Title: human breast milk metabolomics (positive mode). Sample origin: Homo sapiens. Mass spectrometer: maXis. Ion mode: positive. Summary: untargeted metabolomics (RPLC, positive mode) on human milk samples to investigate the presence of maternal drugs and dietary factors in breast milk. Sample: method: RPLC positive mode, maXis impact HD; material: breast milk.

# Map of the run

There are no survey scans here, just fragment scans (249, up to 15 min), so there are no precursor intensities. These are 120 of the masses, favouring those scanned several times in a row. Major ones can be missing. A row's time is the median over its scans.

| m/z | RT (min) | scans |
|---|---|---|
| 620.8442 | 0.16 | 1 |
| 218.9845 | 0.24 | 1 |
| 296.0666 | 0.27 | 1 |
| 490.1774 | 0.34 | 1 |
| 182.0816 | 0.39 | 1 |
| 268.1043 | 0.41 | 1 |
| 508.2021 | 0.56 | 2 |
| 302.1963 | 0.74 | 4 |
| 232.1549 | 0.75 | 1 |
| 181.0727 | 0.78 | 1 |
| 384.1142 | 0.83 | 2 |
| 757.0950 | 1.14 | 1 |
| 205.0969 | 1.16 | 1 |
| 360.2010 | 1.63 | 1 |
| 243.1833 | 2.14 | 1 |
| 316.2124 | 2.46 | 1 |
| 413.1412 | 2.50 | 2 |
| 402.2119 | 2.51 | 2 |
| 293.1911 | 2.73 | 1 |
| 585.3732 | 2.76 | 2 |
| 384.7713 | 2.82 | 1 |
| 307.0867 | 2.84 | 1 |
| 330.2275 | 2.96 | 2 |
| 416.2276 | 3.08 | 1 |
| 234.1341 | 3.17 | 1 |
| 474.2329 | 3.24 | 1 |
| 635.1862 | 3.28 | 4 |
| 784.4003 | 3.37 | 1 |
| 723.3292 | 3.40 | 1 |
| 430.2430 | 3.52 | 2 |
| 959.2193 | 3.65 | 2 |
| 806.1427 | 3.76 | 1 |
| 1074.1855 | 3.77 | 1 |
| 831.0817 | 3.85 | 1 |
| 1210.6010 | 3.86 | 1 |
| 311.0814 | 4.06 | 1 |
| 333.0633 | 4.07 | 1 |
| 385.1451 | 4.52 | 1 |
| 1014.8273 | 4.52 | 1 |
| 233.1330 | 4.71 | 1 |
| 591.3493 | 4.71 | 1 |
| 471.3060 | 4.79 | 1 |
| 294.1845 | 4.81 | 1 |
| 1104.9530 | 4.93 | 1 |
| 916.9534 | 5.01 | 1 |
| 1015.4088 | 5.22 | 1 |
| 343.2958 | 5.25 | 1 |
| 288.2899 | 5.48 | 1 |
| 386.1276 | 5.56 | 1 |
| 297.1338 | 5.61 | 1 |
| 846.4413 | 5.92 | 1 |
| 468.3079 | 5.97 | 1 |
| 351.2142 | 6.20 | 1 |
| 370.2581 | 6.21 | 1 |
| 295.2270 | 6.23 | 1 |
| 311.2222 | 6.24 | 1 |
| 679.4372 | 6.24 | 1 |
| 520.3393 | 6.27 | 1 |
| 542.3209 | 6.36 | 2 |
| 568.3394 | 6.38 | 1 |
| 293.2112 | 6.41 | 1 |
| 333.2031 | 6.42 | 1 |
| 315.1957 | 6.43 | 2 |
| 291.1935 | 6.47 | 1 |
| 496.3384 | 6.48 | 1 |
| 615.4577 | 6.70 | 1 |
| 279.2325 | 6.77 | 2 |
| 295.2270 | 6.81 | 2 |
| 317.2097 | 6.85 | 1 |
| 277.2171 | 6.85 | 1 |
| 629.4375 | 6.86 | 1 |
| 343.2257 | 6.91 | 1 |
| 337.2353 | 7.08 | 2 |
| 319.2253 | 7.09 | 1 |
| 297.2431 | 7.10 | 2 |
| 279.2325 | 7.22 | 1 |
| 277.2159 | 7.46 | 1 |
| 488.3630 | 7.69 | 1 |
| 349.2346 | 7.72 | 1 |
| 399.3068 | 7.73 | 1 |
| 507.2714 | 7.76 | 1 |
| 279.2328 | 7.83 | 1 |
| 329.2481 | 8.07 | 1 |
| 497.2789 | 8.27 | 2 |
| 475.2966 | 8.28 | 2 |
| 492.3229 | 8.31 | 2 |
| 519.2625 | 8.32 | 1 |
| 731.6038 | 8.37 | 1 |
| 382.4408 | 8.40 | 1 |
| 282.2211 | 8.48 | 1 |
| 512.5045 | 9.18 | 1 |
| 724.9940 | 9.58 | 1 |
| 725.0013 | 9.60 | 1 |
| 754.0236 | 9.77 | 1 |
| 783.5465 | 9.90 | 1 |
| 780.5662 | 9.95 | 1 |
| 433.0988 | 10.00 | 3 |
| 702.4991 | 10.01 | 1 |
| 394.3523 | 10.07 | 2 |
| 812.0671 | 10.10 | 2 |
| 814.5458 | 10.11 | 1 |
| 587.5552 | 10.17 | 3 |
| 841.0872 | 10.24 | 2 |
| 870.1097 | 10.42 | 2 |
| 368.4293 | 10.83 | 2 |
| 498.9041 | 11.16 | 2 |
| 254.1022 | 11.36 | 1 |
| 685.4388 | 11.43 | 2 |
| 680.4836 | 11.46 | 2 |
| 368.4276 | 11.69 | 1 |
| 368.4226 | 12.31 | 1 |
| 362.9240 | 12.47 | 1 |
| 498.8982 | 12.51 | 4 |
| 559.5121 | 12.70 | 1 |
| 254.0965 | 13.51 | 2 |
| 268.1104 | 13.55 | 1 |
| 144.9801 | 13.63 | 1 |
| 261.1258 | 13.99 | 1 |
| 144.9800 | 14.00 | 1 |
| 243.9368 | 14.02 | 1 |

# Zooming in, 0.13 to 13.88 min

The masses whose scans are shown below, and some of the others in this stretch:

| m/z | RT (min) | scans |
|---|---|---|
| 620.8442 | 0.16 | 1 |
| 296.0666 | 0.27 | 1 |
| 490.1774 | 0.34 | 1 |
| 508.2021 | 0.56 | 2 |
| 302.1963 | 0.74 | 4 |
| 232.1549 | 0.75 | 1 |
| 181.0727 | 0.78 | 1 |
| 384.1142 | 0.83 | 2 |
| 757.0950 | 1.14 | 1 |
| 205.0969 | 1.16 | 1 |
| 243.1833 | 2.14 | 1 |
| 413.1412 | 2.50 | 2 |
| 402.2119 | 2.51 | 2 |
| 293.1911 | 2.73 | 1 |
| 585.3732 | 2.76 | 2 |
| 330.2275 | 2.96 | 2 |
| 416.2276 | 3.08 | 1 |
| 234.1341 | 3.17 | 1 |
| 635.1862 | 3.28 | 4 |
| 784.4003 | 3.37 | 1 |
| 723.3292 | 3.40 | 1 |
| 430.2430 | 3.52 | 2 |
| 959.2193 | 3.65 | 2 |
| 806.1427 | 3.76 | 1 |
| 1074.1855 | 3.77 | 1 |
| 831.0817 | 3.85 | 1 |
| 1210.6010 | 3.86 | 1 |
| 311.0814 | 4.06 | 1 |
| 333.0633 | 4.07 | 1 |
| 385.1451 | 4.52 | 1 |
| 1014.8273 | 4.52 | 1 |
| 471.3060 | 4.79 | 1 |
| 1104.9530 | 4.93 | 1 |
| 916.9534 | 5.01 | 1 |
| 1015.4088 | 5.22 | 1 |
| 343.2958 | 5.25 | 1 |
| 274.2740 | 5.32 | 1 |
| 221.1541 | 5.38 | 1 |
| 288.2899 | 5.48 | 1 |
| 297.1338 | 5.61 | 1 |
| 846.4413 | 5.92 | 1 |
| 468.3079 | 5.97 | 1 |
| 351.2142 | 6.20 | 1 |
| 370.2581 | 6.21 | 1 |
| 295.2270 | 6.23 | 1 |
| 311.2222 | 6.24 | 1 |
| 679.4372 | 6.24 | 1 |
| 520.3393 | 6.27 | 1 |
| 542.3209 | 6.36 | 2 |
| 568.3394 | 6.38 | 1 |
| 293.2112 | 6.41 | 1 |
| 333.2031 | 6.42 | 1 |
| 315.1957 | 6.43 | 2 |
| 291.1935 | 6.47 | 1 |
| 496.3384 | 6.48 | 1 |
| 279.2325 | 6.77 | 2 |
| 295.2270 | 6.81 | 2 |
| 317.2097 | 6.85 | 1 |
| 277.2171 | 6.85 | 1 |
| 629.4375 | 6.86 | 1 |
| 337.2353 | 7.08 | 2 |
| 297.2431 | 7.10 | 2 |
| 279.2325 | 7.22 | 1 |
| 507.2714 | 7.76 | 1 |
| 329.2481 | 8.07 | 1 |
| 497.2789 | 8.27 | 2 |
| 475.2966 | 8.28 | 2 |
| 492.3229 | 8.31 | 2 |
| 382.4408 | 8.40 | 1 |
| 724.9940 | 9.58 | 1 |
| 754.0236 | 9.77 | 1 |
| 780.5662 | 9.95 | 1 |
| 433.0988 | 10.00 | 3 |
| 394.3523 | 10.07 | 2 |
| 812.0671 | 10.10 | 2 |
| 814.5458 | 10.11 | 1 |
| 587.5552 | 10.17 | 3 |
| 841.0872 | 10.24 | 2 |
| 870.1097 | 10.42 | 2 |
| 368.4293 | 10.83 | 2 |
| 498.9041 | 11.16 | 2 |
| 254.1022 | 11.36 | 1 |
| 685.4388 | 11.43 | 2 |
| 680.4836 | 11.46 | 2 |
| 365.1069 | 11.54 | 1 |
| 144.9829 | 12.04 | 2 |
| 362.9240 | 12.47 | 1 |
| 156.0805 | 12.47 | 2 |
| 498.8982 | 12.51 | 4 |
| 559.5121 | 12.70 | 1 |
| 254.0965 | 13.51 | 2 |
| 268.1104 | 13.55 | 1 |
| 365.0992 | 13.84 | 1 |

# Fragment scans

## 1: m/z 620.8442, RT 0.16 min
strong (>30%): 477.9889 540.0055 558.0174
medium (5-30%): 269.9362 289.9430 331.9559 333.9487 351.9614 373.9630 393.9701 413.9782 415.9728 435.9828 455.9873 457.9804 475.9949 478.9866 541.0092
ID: Likely inorganic or metal-containing ion. Estimated probability 0.80.

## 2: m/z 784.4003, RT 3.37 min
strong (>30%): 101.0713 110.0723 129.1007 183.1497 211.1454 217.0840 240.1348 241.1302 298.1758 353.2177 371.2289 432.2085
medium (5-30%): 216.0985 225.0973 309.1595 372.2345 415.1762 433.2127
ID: By mass alone: 101.0713 C4H9N2O+. No formula scored well. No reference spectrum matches.

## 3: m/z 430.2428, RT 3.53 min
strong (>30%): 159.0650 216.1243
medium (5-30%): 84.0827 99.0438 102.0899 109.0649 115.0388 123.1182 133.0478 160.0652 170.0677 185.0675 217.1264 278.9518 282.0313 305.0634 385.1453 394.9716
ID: [M+H]+ of C21H35NO8, probably COC(=O)CCC(=O)OCCN1C(C)(C)CC(OC(=O)CCC(=O)OC)CC1(C)C. This scan alone may not settle the call. Estimated probability 0.73.
Structure candidates for C21H35NO8 [M+H]+, most likely first: COC(=O)CCC(=O)OCCN1C(C)(C)CC(OC(=O)CCC(=O)OC)CC1(C)C: 73%; something else: 27%
Assigned peaks: m/z 216.1243 C10H18NO4+; m/z 185.0675 C5H13O7+; m/z 170.0677 C4H12NO6+; m/z 159.0650 C7H11O4+ from *CCOC(=O)CCC(=O)OC; m/z 123.1182 C9H15+; m/z 115.0388 C5H7O3+ from *C(=O)CCC(=O)OC; m/z 109.0649 C7H9O+; m/z 102.0899 C5H12NO+; m/z 99.0438 C5H7O2+

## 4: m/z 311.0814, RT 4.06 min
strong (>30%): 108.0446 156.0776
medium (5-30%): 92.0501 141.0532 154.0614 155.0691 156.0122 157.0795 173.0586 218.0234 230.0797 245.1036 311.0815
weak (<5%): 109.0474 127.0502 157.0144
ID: [M+H]+ of C12H14N4O4S, probably Sulfadimethoxine, COc1cc(NS(=O)(=O)c2ccc(N)cc2)nc(OC)n1. Estimated probability 0.78. Class: Benzene and substituted derivatives.
Structure candidates for C12H14N4O4S [M+H]+, most likely first: Sulfadimethoxine, COc1cc(NS(=O)(=O)c2ccc(N)cc2)nc(OC)n1: 78%; sulphamoprine, COc1cc(OC)nc(NS(=O)(=O)c2ccc(N)cc2)n1: 9%; Sulfadoxine, COc1ncnc(NS(=O)(=O)c2ccc(N)cc2)c1OC: 5%; something else: 8%
Assigned peaks: m/z 311.0815 C12H15N4O4S+ precursor; m/z 245.1036 C12H13N4O2+; m/z 218.0234 C6H8N3O4S+ from *S(=O)(=O)Nc1cc(OC)nc(OC)n1; m/z 156.0776 C6H10N3O2+ from *Nc1cc(OC)nc(OC)n1; m/z 156.0122 C6H6NO2S+ from *S(=O)(=O)c1ccc(N)cc1; m/z 154.0614 C6H8N3O2+ from *Nc1cc(OC)nc(OC)n1; m/z 127.0502 C5H7N2O2+; m/z 108.0446 C6H6NO+; m/z 92.0501 C6H6N+ from *c1ccc(N)cc1

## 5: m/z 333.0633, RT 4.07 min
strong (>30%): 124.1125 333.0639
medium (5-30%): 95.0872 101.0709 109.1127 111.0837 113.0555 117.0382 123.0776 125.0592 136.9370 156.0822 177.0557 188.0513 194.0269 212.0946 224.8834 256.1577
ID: Comes out with scan 4, and the two masses fit one molecule, C12H14N4O4S, as [M+H]+ there and [M+Na]+ here. That would make the ion C12H14N4NaO4S+.

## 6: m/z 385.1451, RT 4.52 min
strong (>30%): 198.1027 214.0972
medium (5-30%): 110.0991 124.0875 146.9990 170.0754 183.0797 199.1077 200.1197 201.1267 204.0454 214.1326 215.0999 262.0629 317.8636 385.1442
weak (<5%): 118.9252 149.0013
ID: Tentative composition C18H21N6O2S+. This scan alone may not settle the call.

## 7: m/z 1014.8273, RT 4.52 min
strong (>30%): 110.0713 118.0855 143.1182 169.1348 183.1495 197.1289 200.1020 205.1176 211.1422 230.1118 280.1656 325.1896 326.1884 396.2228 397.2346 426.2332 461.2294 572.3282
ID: By mass alone: 118.0855 C5H12NO2+. No formula scored well. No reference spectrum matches.

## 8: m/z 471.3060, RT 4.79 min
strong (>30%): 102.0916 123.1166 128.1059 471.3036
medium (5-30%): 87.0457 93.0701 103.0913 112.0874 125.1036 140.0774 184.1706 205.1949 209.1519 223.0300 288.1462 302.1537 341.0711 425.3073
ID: C24H43N2O7+; most likely C24H42N2O7 as [M+H]+. No structure assigned. This scan alone may not settle the call. Estimated probability 0.74.
Assigned peaks: m/z 471.3036 C24H43N2O7+ precursor; m/z 288.1462 C13H22NO6+; m/z 205.1949 C15H25+; m/z 184.1706 C11H22NO+; m/z 128.1059 C7H14NO+; m/z 123.1166 C9H15+; m/z 102.0916 C5H12NO+; m/z 93.0701 C7H9+; m/z 87.0457 C4H7O2+

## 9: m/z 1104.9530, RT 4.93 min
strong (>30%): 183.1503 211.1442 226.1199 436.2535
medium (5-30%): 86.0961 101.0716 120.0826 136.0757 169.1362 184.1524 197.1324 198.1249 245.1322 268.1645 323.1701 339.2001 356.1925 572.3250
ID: By mass alone: 101.0716 C4H9N2O+, 86.0961 C5H12N+. Often a marker: 86.0961 (leucine or isoleucine immonium); isomers are possible. No formula scored well. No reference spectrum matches.

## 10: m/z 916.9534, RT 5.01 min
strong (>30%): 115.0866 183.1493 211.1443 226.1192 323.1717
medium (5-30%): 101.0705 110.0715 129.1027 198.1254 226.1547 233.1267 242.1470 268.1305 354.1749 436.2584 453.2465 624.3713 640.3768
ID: By mass alone: 115.0866 C5H11N2O+, 101.0705 C4H9N2O+. No formula scored well. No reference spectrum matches.

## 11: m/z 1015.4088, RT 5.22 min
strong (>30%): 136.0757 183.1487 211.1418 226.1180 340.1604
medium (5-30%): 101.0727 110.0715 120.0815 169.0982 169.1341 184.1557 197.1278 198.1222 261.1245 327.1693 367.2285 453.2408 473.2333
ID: By mass alone: 120.0815 C8H10N+, 101.0727 C4H9N2O+. Often a marker: 120.0815 (phenylalanine immonium); isomers are possible. No formula scored well. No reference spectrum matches.

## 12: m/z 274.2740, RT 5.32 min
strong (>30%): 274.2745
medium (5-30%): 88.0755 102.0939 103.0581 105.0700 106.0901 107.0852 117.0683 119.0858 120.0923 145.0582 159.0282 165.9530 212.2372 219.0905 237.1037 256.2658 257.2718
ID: Tentative composition C16H36NO2+.

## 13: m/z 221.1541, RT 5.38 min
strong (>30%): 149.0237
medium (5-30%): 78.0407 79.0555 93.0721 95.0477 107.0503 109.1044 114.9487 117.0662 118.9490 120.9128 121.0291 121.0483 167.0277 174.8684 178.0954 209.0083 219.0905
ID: Tentative composition C14H21O2+. Some main peaks are unassigned, so the spectrum may be mixed.

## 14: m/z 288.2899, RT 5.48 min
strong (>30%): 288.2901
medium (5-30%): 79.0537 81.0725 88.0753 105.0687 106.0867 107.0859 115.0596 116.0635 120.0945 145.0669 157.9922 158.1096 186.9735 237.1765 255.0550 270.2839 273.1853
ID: Tentative composition C17H38NO2+.

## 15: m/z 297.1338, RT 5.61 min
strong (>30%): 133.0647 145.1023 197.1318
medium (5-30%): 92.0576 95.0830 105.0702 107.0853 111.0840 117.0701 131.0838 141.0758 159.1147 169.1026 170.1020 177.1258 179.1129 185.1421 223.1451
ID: Tentative composition C15H21O6+. Estimated probability 0.69.
Structure candidates for C15H20O6 [M+H]+, most likely first: Cyclocalopin A, CC1=CCC2(C(O)C1=O)C1C(C)COC(=O)C1OC2(C)O: 15%; something else: 85%
Assigned peaks: m/z 169.1026 C13H13+; m/z 145.1023 C11H13+; m/z 133.0647 C9H9O+; m/z 117.0701 C9H9+; m/z 107.0853 C8H11+; m/z 105.0702 C8H9+

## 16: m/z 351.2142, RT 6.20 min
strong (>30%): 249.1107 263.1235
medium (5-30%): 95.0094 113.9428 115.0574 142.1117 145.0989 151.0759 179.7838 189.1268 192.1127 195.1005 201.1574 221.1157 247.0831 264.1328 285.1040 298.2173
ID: Tentative composition C18H32NaO5+. Another ion of the same compound would help confirm this. Estimated probability 0.71.
Assigned peaks: m/z 263.1235 C13H20NaO4+; m/z 249.1107 C12H18NaO4+; m/z 221.1157 C11H18NaO3+; m/z 151.0759 C9H11O2+; m/z 95.0094 C3H4NaO2+

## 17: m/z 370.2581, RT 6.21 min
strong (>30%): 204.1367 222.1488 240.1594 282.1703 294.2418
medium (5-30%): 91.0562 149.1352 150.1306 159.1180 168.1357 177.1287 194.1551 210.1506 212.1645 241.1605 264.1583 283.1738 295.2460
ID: Tentative composition C20H36NO5+. Estimated probability 0.57.
Assigned peaks: m/z 294.2418 C18H32NO2+; m/z 282.1703 C15H24NO4+; m/z 240.1594 C13H22NO3+; m/z 222.1488 C13H20NO2+; m/z 212.1645 C12H22NO2+; m/z 210.1506 C12H20NO2+; m/z 194.1551 C12H20NO+; m/z 177.1287 C12H17O+; m/z 159.1180 C12H15+

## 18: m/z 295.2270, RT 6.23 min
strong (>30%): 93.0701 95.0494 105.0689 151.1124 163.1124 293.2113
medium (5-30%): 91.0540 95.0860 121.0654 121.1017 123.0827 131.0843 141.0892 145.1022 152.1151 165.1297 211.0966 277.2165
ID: Composition C18H31O3+; not identified further. Estimated probability 0.93.
Assigned peaks: m/z 277.2165 C18H29O2+; m/z 163.1124 C11H15O+; m/z 151.1124 C10H15O+; m/z 145.1022 C11H13+; m/z 131.0843 C10H11+; m/z 121.1017 C9H13+; m/z 121.0654 C8H9O+; m/z 105.0689 C8H9+; m/z 95.0860 C7H11+; m/z 95.0494 C6H7O+; m/z 93.0701 C7H9+; m/z 91.0540 C7H7+

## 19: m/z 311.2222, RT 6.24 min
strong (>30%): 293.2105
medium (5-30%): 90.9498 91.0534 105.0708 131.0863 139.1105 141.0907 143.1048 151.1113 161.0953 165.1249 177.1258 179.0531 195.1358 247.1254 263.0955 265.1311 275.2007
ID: C18H31O4+; most likely C18H30O4 as [M+H]+. No structure assigned. Estimated probability 0.73.
Assigned peaks: m/z 293.2105 C18H29O3+; m/z 275.2007 C18H27O2+; m/z 161.0953 C11H13O+; m/z 151.1113 C10H15O+; m/z 141.0907 C8H13O2+; m/z 139.1105 C9H15O+; m/z 131.0863 C10H11+; m/z 105.0708 C8H9+; m/z 91.0534 C7H7+

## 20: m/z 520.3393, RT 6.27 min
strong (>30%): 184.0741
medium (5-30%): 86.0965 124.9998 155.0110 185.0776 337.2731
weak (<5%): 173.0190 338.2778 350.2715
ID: Probably LPC 18:2, C26H50NO7P, as [M+H]+. Estimated probability 0.79.
Assigned peaks: m/z 350.2715 C21H36NO3+; m/z 337.2731 C21H37O3+; m/z 184.0741 C5H15NO4P+; m/z 155.0110 C3H8O5P+; m/z 124.9998 C2H6O4P+; m/z 86.0965 C5H12N+

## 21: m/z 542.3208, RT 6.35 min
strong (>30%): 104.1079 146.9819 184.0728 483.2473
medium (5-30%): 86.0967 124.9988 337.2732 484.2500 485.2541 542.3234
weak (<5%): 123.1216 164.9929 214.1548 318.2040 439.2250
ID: Tentatively the lipid LPC 18:2 (C26H50NO7P, [M+Na]+). Estimated probability 0.66.
Assigned peaks: m/z 542.3234 C26H50NNaO7P+ precursor; m/z 483.2473 C23H41NaO7P+; m/z 439.2250 C21H37NaO6P+; m/z 318.2040 C17H29NNaO3+; m/z 164.9929 C2H7NaO5P+; m/z 146.9819 C2H5NaO4P+; m/z 104.1079 C5H14NO+; m/z 86.0967 C5H12N+

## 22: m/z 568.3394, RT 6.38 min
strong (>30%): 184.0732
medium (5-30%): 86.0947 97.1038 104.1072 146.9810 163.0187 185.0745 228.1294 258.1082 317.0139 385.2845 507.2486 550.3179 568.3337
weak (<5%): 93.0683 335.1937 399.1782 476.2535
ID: Tentatively the lipid LPC 22:6 (C30H50NO7P, [M+H]+). Estimated probability 0.59.
Assigned peaks: m/z 385.2845 C22H42O3P+; m/z 258.1082 C8H21NO6P+; m/z 184.0732 C5H15NO4P+; m/z 104.1072 C5H14NO+

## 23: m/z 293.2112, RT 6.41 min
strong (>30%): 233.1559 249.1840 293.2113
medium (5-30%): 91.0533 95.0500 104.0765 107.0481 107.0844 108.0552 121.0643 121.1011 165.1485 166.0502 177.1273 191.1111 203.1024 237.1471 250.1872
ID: Tentative composition C18H29O3+. This scan alone may not settle the call. Estimated probability 0.85.
Assigned peaks: m/z 293.2113 C18H29O3+ precursor; m/z 249.1840 C16H25O2+; m/z 237.1471 C14H21O3+; m/z 233.1559 C15H21O2+; m/z 177.1273 C12H17O+; m/z 121.1011 C9H13+; m/z 121.0643 C8H9O+; m/z 107.0844 C8H11+; m/z 107.0481 C7H7O+; m/z 95.0500 C6H7O+; m/z 91.0533 C7H7+

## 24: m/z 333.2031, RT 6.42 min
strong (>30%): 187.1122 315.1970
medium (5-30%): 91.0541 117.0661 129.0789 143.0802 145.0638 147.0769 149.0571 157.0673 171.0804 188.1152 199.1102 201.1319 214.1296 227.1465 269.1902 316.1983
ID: Composition C18H30NaO4+; not identified further. Another ion of the same compound would help confirm this. Estimated probability 0.93.
Assigned peaks: m/z 315.1970 C18H28NaO3+; m/z 269.1902 C17H26NaO+; m/z 199.1102 C12H16NaO+; m/z 171.0804 C12H11O+; m/z 149.0571 C7H10NaO2+; m/z 147.0769 C8H12NaO+; m/z 91.0541 C7H7+

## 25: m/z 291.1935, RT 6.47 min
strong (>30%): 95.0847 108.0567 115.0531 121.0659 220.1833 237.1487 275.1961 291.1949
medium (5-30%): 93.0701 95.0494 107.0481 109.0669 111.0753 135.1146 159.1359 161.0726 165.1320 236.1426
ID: Tentative composition C18H27O3+. This scan alone may not settle the call. Some main peaks are unassigned, so the spectrum may be mixed.

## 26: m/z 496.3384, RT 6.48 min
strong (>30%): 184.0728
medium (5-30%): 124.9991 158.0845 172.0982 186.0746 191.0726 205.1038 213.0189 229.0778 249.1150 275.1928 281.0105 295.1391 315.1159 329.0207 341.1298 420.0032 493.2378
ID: Composition C24H51NO7P+; not identified further. This scan alone may not settle the call.

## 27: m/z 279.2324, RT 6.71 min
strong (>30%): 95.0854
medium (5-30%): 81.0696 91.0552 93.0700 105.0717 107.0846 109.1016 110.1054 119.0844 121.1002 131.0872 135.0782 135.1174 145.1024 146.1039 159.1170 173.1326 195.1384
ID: Probably FA 18:3, C18H30O2, as [M+H]+. Estimated probability 0.72.
Assigned peaks: m/z 195.1384 C12H19O2+; m/z 145.1024 C11H13+; m/z 135.1174 C10H15+; m/z 131.0872 C10H11+; m/z 121.1002 C9H13+; m/z 119.0844 C9H11+; m/z 109.1016 C8H13+; m/z 107.0846 C8H11+; m/z 105.0717 C8H9+; m/z 95.0854 C7H11+; m/z 93.0700 C7H9+; m/z 91.0552 C7H7+; m/z 81.0696 C6H9+

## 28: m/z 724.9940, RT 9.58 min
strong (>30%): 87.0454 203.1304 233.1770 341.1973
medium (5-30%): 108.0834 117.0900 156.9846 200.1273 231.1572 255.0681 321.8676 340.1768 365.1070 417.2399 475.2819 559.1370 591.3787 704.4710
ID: By mass alone: 87.0454 C4H7O2+. No formula scored well. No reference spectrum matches.

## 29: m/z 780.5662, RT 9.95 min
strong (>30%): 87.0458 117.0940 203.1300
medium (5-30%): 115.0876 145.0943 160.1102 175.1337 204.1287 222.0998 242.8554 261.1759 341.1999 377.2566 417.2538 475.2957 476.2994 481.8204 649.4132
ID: By mass alone: 115.0876 C5H11N2O+, 87.0458 C4H7O2+. No formula scored well. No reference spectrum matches.

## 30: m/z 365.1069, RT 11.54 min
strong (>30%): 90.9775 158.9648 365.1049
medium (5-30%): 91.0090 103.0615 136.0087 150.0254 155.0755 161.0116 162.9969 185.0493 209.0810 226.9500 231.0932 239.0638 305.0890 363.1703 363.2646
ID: No formula scored well. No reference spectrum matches.

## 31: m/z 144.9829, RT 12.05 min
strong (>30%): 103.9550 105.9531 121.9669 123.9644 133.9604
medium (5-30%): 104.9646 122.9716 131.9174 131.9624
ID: Likely inorganic or metal-containing ion. Estimated probability 0.80.

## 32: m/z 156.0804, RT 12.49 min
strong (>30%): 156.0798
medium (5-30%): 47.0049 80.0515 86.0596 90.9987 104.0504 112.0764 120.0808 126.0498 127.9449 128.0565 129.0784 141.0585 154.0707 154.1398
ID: Tentative composition C11H10N+. This scan alone may not settle the call.

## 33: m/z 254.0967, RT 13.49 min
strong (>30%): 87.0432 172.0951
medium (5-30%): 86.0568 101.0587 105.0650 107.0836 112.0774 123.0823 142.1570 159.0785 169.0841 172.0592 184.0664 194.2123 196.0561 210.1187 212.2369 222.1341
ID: By mass alone: 123.0823 C8H11O+, 112.0774 C6H10NO+, 105.0650 C3H9N2O2+, 87.0432 C4H7O2+. No formula scored well. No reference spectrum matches.

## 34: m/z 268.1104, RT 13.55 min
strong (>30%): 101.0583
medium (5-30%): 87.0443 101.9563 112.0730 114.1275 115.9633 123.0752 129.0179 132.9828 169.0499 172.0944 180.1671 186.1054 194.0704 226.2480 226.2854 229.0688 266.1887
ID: By mass alone: 114.1275 C7H16N+, 87.0443 C4H7O2+. No formula scored well. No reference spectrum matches.

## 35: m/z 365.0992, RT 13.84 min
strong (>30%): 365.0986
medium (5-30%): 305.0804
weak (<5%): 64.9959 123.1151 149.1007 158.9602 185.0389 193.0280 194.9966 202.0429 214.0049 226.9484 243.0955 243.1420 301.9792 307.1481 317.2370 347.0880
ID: Tentative composition C19H18NaO6+.

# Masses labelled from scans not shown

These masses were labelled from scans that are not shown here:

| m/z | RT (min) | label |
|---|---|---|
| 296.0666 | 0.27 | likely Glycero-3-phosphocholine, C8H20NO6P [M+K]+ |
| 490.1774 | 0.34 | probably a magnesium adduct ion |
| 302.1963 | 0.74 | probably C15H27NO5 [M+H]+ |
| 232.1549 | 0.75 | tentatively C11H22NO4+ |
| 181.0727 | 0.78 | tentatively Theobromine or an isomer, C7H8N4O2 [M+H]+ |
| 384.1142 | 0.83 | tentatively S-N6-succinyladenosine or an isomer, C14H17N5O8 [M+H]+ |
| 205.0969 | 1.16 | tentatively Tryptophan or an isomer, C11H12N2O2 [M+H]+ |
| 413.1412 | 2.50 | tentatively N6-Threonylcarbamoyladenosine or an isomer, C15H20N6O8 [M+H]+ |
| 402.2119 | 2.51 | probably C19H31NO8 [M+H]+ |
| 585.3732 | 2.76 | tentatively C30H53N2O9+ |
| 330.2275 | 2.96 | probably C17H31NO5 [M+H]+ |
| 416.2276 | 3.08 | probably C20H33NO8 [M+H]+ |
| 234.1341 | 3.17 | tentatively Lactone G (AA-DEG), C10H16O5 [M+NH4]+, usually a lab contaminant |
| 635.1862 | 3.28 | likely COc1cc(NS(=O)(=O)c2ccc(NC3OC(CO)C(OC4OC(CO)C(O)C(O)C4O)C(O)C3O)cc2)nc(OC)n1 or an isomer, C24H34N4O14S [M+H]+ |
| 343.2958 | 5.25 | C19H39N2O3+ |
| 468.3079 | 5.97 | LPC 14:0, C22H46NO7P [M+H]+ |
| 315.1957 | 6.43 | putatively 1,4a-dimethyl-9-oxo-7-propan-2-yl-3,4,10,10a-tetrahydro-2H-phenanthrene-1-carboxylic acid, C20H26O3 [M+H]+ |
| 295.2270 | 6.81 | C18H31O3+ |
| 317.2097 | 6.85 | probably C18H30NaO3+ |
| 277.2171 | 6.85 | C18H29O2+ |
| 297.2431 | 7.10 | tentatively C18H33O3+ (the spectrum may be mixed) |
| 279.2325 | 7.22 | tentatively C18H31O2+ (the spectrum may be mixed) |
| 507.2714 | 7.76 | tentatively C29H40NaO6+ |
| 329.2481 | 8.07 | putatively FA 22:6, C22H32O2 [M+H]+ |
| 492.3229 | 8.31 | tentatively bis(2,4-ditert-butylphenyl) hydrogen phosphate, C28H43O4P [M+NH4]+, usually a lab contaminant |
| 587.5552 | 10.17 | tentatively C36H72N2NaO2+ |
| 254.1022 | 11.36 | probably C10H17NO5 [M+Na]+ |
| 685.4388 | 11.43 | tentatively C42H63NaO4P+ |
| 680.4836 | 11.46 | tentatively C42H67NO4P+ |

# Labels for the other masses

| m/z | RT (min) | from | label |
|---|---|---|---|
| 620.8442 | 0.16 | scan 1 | probably an inorganic or metal-containing ion |
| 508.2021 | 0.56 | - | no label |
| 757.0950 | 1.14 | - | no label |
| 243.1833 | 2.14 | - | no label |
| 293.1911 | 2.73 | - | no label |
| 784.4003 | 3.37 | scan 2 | no label |
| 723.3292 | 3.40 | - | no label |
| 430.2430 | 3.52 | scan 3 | likely COC(=O)CCC(=O)OCCN1C(C)(C)CC(OC(=O)CCC(=O)OC)CC1(C)C, C21H35NO8 [M+H]+, usually a lab contaminant |
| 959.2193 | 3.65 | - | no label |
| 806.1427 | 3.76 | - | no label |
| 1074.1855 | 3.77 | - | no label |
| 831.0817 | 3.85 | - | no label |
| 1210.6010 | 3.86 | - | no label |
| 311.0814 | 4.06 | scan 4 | likely Sulfadimethoxine, C12H14N4O4S [M+H]+, often an added standard |
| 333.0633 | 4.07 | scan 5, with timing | probably [M+Na]+ of the molecule that gives 311.0814 (likely Sulfadimethoxine), often an added standard |
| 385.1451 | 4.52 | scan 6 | tentatively C18H21N6O2S+ |
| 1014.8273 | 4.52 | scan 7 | no label |
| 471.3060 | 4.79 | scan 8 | probably C24H42N2O7 [M+H]+ |
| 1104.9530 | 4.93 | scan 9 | no label |
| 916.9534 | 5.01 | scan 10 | no label |
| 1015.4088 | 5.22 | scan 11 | no label |
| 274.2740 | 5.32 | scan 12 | tentatively C16H36NO2+ |
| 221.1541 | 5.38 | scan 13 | tentatively C14H21O2+ (the spectrum may be mixed) |
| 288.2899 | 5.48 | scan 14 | tentatively C17H38NO2+ |
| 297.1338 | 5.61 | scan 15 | tentatively C15H21O6+ |
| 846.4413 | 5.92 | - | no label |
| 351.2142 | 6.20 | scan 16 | tentatively C18H32NaO5+ |
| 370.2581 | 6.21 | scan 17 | tentatively C20H36NO5+ |
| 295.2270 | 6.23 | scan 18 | C18H31O3+ |
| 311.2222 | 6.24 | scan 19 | probably C18H30O4 [M+H]+ |
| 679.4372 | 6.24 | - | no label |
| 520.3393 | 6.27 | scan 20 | likely LPC 18:2, C26H50NO7P [M+H]+ |
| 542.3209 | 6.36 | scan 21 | tentatively LPC 18:2, C26H50NO7P [M+Na]+ |
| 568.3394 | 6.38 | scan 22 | tentatively LPC 22:6, C30H50NO7P [M+H]+ |
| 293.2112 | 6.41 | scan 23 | tentatively C18H29O3+ |
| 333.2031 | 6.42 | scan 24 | probably C18H30NaO4+ |
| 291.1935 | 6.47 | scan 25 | tentatively C18H27O3+ (the spectrum may be mixed) |
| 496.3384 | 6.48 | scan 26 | probably C24H51NO7P+ |
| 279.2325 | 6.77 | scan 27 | likely FA 18:3, C18H30O2 [M+H]+ |
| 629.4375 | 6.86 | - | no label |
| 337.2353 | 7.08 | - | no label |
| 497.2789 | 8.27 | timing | probably [M+Na]+ of the molecule that gives 492.3229 (C28H43O4P), usually a lab contaminant |
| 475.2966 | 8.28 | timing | probably [M+H]+ of the molecule that gives 492.3229 (C28H43O4P), usually a lab contaminant |
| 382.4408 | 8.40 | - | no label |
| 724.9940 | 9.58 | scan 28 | no label |
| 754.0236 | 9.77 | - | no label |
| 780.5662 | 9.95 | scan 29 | no label |
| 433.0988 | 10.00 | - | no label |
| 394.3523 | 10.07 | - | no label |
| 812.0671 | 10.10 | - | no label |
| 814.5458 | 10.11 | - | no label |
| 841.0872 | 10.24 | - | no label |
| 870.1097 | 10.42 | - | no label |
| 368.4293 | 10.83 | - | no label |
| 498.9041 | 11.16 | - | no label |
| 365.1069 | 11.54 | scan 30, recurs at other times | no label (perhaps background, or a peak's tail) |
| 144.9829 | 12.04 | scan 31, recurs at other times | probably an inorganic or metal-containing ion (perhaps background, or a peak's tail) |
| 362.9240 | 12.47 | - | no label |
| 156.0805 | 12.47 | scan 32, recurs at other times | tentatively C11H10N+ (perhaps background, or a peak's tail) |
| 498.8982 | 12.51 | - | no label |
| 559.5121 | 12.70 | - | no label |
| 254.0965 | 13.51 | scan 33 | no label |
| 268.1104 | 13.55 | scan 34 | no label |
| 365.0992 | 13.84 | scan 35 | tentatively C19H18NaO6+ |

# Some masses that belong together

- At 4.06 min, 2 masses probably come from one molecule, likely Sulfadimethoxine (C12H14N4O4S), often an added standard: 311.0814 [M+H]+ and 333.0633 [M+Na]+.
- At 8.31 min, 3 masses probably come from one molecule, tentatively bis(2,4-ditert-butylphenyl) hydrogen phosphate (C28H43O4P), usually a lab contaminant: 492.3229 [M+NH4]+, 475.2966 [M+H]+ and 497.2789 [M+Na]+.